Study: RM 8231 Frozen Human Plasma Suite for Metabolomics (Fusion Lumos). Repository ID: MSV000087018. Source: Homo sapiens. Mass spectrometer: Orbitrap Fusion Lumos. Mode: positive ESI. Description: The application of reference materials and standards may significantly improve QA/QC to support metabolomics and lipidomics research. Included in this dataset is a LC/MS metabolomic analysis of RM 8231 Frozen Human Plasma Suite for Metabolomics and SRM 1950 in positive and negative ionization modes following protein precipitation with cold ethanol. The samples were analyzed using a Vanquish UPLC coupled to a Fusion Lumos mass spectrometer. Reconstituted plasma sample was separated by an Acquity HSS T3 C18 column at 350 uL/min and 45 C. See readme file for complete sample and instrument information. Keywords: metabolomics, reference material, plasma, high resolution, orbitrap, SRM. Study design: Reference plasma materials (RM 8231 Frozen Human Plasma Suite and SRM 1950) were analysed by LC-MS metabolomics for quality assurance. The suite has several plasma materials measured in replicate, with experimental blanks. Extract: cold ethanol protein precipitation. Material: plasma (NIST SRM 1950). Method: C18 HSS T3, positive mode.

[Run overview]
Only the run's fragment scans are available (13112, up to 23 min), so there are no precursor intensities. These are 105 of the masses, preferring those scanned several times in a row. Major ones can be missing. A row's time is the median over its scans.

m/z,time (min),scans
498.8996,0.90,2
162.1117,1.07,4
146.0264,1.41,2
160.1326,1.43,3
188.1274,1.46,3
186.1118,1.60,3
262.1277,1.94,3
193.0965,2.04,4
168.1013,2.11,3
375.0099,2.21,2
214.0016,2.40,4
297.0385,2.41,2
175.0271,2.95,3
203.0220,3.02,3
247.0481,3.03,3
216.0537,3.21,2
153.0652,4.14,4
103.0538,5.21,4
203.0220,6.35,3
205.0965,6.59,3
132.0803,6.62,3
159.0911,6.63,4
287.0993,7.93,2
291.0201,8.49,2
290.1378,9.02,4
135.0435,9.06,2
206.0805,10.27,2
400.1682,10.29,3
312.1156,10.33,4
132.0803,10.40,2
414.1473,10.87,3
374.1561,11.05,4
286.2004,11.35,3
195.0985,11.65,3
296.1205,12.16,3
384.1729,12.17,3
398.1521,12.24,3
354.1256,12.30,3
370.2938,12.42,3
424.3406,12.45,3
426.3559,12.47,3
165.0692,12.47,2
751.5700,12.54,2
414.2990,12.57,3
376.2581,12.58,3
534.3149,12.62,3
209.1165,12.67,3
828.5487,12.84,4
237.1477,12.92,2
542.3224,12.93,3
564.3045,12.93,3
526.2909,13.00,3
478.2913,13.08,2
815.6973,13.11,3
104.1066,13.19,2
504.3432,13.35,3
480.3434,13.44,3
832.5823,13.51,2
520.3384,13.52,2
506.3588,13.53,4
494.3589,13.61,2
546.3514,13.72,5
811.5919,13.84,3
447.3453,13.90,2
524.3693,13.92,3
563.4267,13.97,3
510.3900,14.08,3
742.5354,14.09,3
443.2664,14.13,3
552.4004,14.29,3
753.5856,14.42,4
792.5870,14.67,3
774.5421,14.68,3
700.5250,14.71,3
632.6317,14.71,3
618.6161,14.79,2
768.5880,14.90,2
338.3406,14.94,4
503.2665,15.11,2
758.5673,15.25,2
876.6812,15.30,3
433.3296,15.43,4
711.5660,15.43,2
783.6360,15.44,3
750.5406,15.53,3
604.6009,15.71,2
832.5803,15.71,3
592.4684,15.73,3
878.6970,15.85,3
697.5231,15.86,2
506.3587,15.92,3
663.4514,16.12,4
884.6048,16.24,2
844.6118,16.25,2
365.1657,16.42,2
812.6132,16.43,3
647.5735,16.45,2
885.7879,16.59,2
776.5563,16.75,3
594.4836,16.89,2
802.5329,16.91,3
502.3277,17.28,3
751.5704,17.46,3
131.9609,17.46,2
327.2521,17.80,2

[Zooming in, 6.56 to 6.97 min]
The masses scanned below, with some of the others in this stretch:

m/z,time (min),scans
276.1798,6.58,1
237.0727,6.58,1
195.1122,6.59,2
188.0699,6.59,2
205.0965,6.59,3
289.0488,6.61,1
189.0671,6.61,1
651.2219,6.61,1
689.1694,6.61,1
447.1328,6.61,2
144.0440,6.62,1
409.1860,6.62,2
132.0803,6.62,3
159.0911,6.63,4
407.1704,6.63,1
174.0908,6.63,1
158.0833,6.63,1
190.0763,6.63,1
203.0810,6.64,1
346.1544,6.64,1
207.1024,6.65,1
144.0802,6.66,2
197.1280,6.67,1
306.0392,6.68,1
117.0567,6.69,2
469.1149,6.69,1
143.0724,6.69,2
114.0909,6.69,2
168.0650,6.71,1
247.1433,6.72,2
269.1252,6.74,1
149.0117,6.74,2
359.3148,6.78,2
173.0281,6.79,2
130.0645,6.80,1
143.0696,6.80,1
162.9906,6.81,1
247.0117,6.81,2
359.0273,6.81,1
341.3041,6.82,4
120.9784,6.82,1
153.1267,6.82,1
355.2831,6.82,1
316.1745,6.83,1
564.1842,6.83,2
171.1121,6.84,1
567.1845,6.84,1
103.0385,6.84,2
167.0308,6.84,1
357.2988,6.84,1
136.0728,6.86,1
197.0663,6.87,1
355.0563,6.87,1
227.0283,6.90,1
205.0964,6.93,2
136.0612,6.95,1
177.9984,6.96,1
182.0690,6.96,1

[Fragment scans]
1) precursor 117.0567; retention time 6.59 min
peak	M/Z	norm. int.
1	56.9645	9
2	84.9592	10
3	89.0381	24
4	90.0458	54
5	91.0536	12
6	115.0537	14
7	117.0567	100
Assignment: Losses from the precursor: HCN to 90.0458. By mass alone: 89.0381 C7H5+.

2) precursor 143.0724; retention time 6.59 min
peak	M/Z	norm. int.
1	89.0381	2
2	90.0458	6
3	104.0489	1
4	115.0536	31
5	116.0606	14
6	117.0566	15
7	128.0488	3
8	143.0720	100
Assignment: Losses from the precursor: HCN to 116.0606. By mass alone: 128.0488 C9H6N+, 115.0536 C9H7+, 89.0381 C7H5+.

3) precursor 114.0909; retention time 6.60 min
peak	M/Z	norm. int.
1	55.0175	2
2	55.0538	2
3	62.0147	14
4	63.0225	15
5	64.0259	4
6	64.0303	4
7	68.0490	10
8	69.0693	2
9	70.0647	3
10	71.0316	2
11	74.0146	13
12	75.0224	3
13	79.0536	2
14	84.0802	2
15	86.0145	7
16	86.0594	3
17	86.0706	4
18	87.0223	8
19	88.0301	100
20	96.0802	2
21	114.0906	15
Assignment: The ion is C6H12NO+.

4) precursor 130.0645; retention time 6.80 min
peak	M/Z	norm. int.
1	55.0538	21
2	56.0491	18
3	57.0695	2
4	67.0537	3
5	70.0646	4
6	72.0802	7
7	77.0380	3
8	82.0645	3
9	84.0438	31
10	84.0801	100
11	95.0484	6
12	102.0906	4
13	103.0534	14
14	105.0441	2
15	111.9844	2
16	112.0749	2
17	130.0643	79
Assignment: Best ion formula, uncertain: C9H8N+.

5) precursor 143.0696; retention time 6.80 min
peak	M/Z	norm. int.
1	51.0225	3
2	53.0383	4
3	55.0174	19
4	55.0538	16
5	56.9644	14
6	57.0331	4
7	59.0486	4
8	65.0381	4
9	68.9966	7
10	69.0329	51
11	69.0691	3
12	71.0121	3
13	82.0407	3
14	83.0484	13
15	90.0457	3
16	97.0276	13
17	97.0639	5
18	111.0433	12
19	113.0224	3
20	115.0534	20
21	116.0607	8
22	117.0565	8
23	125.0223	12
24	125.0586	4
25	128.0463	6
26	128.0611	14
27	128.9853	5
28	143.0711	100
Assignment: Ion C7H11O3+, likely [M+H]+ of C7H10O3; structure open.
Chance of each structure for C7H10O3 [M+H]+:
  2-ethyl-3-methoxy-2H-furan-5-one, CCC1OC(=O)C=C1OC 0.11
  2,3-dimethoxycyclopent-2-en-1-one, COC1=C(OC)C(=O)CC1 0.09
  mesifurane, COC1=C(C)OC(C)C1=O 0.04
  not listed 0.76
Peaks:
  51.0225 C4H3+ loss of C3H8O3
  53.0383 C4H5+ loss of C3H6O3
  55.0174 C3H3O+ loss of C4H8O2
  55.0538 C4H7+ loss of C3H4O3
  57.0331 C3H5O+ loss of C4H6O2
  59.0486 C3H7O+ loss of C4H4O2
  65.0381 C5H5+ loss of C2H6O3
  68.9966 C3HO2+ loss of C4H10O
  69.0329 C4H5O+ loss of C3H6O2
  69.0691 C5H9+ loss of C2H2O3
  71.0121 C3H3O2+ loss of C4H8O
  83.0484 C5H7O+ loss of C2H4O2
  97.0276 C5H5O2+ loss of C2H6O
  97.0639 C6H9O+ loss of CH2O2
  111.0433 C6H7O2+ loss of CH4O
  113.0224 C5H5O3+ loss of C2H6
  125.0586 C7H9O2+ loss of H2O

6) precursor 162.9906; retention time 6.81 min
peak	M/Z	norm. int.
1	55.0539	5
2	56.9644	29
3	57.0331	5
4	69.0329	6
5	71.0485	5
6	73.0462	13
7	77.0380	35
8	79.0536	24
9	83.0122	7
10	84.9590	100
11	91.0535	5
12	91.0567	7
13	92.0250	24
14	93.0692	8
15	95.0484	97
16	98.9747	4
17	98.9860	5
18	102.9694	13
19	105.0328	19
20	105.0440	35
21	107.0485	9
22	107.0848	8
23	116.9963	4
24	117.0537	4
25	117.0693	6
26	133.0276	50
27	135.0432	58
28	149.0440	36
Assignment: Probably not a sample metabolite as such: calcium adduct ion, CaC3H7O5+.

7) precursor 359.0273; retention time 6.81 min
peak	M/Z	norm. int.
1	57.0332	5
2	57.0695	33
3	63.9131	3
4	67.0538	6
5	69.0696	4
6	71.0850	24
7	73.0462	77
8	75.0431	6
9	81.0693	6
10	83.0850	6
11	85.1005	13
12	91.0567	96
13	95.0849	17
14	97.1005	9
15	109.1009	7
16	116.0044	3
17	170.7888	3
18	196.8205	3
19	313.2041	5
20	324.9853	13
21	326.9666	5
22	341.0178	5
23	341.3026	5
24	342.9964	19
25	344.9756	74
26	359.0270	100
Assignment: By mass alone: 109.1009 C8H13+, 97.1005 C7H13+, 95.0849 C7H11+, 85.1005 C6H13+, 83.0850 C6H11+, 81.0693 C6H9+, 75.0431 C3H7O2+, 71.0850 C5H11+, 67.0538 C5H7+, 57.0695 C4H9+, 57.0332 C3H5O+.

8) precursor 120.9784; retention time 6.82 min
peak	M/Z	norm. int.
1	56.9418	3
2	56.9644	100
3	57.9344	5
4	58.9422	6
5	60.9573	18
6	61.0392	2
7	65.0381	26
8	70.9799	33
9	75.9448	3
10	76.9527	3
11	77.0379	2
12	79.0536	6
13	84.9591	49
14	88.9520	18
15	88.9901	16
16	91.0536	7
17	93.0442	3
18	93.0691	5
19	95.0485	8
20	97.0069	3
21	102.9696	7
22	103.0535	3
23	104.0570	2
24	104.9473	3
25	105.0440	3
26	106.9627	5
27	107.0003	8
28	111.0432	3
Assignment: Losses from the precursor: CH4O to 88.9520, C2H4O2 to 60.9573.

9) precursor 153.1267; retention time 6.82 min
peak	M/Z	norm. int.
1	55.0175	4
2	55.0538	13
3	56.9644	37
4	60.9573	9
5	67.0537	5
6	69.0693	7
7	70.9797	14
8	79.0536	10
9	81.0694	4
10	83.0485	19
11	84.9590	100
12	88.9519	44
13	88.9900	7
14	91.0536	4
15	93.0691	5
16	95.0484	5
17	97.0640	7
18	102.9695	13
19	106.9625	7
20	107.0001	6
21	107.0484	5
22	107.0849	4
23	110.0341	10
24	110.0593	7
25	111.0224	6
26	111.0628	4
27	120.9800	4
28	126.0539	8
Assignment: Ion C10H17O+, likely [M+H]+ of C10H16O; structure open. Much of the strong signal is not assigned to this ion.

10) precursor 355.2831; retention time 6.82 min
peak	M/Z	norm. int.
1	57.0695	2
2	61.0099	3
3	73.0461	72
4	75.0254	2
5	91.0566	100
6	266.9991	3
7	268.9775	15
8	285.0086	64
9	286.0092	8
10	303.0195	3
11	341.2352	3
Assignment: Reads as siloxane background ion.

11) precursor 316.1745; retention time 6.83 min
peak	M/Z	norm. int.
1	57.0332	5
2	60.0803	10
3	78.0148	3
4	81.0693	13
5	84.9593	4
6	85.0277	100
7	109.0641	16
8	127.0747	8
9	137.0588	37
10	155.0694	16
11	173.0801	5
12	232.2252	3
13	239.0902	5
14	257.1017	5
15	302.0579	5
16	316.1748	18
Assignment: CAR 8:2;O2, C15H25NO6, [M+H]+; acylcarnitine by its class-specific fragments.
Peaks:
  57.0332 C3H5O+
  60.0803 C3H10N+
  81.0693 C6H9+
  85.0277 C4H5O2+
  109.0641 C7H9O+
  127.0747 C7H11O2+
  137.0588 C8H9O2+
  155.0694 C8H11O3+
  173.0801 C8H13O4+
  239.0902 C12H15O5+
  316.1748 precursor

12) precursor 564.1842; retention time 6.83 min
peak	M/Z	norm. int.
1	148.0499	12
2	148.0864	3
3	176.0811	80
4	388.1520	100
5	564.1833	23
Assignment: Ion C25H31ClN5O8+, likely [M+H]+ of C25H30ClN5O8; structure open. Likely class: Diazinanes.
Chance of each structure for C25H30ClN5O8 [M+H]+:
  O=C(O)C1OC(Oc2ccc(N3CCN(CCCn4nc5ccccn5c4=O)CC3)cc2Cl)C(O)C(O)C1O (in silico) 0.21
  not listed 0.79
Peaks:
  148.0499 C7H6N3O+
  176.0811 C9H10N3O+
  564.1833 precursor

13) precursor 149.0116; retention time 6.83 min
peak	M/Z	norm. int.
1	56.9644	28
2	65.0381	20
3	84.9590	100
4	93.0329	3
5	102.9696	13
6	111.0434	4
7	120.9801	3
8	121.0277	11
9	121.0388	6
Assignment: Probably not a sample metabolite as such: calcium adduct ion, CaC3H9O4+. This scan alone may not settle the call.

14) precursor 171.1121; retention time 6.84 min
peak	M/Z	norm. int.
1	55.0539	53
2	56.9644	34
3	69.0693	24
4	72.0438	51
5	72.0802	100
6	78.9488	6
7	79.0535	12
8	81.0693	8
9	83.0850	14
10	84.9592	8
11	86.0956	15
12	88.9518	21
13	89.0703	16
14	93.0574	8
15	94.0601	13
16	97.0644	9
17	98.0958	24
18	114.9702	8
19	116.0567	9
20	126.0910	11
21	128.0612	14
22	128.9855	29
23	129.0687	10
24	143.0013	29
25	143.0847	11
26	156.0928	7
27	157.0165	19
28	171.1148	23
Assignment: Ion C8H15N2O2+, likely [M+H]+ of C8H14N2O2; structure open.
Chance of each structure for C8H14N2O2 [M+H]+:
  2-methyl-5-propan-2-yl-2,5-dihydropyrazine-3,6-diol, CC1N=C(O)C(C(C)C)N=C1O 0.19
  not listed 0.81
Peaks:
  55.0539 C4H7+
  69.0693 C5H9+
  72.0438 C3H6NO+ loss of C5H9NO
  72.0802 C4H10N+ loss of C4H5NO2
  79.0535 C6H7+ loss of C2H8N2O2
  81.0693 C6H9+ loss of C2H6N2O2
  83.0850 C6H11+ loss of C2H4N2O2
  86.0956 C5H12N+ loss of C3H3NO2
  89.0703 C3H9N2O+ loss of C5H6O
  97.0644 C6H9O+ loss of C2H6N2O
  98.0958 C6H12N+ loss of C2H3NO2
  126.0910 C7H12NO+ loss of CH3NO

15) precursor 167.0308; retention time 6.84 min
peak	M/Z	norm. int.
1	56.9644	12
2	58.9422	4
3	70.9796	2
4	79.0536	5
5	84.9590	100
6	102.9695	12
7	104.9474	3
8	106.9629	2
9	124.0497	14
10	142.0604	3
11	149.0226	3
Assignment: Best ion formula, uncertain: C6H8NaO4+. Much of the strong signal is not assigned to this ion.

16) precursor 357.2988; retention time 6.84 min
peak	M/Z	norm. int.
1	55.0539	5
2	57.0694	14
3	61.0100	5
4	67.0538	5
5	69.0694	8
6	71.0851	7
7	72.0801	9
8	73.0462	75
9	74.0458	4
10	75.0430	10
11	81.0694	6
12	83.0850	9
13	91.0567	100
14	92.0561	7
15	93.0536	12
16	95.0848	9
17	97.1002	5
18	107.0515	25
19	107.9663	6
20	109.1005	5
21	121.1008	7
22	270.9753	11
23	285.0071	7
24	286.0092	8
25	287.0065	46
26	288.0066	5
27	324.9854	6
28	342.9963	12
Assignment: Best ion formula, uncertain: C21H41O4+. Much of the strong signal is not assigned to this ion.

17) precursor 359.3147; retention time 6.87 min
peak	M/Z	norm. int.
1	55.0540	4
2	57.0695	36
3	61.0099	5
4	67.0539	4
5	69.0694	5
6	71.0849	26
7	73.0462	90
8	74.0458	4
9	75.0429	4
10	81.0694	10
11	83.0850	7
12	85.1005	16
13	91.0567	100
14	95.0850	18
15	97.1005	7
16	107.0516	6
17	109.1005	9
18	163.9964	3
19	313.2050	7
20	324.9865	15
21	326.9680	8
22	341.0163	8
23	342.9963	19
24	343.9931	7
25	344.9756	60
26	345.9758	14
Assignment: The ion is C21H43O4+. Much of the strong signal is not assigned to this ion.

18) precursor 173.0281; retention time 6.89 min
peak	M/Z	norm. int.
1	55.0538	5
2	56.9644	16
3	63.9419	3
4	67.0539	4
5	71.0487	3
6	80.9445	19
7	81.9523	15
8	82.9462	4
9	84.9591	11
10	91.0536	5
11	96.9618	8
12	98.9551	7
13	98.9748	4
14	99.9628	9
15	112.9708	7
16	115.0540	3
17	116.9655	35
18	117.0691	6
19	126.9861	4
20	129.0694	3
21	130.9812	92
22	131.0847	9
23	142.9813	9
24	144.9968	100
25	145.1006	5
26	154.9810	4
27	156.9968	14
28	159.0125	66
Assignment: Reads as inorganic or metal-containing ion. This scan alone may not settle the call.

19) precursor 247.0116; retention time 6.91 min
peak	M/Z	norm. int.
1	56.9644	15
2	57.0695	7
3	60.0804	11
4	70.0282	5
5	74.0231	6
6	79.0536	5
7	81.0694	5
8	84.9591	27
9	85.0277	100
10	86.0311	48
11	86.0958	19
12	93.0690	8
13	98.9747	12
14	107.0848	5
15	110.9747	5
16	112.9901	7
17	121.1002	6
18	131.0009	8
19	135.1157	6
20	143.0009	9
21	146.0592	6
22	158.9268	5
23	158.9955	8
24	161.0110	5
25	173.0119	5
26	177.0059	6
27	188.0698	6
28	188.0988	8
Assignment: Probably not a sample metabolite as such: calcium adduct ion, CaC7H11O7+.

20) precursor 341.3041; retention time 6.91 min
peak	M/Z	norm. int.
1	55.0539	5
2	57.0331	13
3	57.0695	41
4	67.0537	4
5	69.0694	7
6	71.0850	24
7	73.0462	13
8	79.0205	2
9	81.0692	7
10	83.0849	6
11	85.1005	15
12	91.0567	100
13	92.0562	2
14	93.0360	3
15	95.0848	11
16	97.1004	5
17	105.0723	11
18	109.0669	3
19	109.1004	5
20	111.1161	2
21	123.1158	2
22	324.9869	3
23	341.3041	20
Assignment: The ion is C21H41O3+.

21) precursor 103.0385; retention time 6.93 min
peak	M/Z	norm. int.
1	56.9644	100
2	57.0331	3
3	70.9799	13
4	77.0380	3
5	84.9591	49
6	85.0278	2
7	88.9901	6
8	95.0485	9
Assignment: Best ion formula, uncertain: C4H7O3+. This spectrum alone may not be enough to confirm it. Much of the strong signal is not assigned to this ion.

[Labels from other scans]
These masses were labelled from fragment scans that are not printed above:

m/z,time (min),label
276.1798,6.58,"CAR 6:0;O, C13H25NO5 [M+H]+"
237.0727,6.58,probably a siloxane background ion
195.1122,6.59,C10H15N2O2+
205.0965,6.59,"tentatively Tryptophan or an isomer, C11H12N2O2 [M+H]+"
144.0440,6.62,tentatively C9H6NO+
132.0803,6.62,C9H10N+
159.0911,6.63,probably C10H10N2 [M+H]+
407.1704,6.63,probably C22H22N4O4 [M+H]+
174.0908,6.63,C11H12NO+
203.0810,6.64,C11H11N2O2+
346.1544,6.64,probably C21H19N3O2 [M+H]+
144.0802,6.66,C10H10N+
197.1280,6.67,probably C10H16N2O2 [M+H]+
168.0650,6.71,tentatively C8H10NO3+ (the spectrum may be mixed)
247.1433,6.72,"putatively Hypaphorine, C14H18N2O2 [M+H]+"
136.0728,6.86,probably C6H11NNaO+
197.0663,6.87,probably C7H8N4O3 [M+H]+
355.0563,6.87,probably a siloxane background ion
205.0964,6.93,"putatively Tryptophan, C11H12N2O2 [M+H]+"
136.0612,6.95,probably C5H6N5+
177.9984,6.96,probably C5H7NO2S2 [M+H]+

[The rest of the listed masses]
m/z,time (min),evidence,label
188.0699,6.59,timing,probably [M+H-NH3]+ of the molecule that gives 205.0965 (tentatively Tryptophan or an isomer)
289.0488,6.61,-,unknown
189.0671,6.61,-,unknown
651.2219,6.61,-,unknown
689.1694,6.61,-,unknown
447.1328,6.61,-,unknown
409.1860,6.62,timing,probably [2M+H]+ of the molecule that gives 205.0965 (tentatively Tryptophan or an isomer)
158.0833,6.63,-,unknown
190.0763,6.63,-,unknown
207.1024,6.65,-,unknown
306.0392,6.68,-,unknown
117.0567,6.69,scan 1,unknown
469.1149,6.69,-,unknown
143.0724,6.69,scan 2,unknown
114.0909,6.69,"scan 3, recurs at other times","probably C6H12NO+ (perhaps background, or a peak's tail)"
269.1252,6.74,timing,probably [M+Na]+ of the molecule that gives 247.1433 (putatively Hypaphorine)
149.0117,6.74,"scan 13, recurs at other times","probably a calcium adduct ion (perhaps background, or a peak's tail)"
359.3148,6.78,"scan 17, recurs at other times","probably C21H43O4+ (the spectrum may be mixed) (perhaps background, or a peak's tail)"
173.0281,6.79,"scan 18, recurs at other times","probably an inorganic or metal-containing ion (perhaps background, or a peak's tail)"
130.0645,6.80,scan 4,tentatively C9H8N+
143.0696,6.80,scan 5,probably C7H10O3 [M+H]+
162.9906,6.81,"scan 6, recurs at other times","probably a calcium adduct ion (perhaps background, or a peak's tail)"
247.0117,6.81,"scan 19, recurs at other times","probably a calcium adduct ion (perhaps background, or a peak's tail)"
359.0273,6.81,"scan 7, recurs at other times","unknown (perhaps background, or a peak's tail)"
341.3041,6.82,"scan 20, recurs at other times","probably C21H41O3+ (perhaps background, or a peak's tail)"
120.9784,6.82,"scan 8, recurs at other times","unknown (perhaps background, or a peak's tail)"
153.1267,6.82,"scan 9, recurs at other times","probably C10H16O [M+H]+ (the spectrum may be mixed) (perhaps background, or a peak's tail)"
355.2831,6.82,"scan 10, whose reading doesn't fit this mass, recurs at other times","unknown (perhaps background, or a peak's tail)"
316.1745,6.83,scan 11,"CAR 8:2;O2, C15H25NO6 [M+H]+"
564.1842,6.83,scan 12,probably C25H30ClN5O8 [M+H]+
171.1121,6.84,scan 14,probably C8H14N2O2 [M+H]+
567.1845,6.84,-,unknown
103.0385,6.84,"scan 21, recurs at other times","tentatively C4H7O3+ (the spectrum may be mixed) (perhaps background, or a peak's tail)"
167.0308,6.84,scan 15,tentatively C6H8NaO4+ (the spectrum may be mixed)
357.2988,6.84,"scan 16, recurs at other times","tentatively C21H41O4+ (the spectrum may be mixed) (perhaps background, or a peak's tail)"
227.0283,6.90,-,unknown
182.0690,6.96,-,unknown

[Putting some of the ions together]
- At 6.59 min, 3 masses probably come from one molecule, tentatively Tryptophan or an isomer (C11H12N2O2): 205.0965 [M+H]+, 409.1860 [2M+H]+ and 188.0699 [M+H-NH3]+.
- At 6.72 min, 2 masses probably come from one molecule, putatively Hypaphorine (C14H18N2O2): 247.1433 [M+H]+ and 269.1252 [M+Na]+.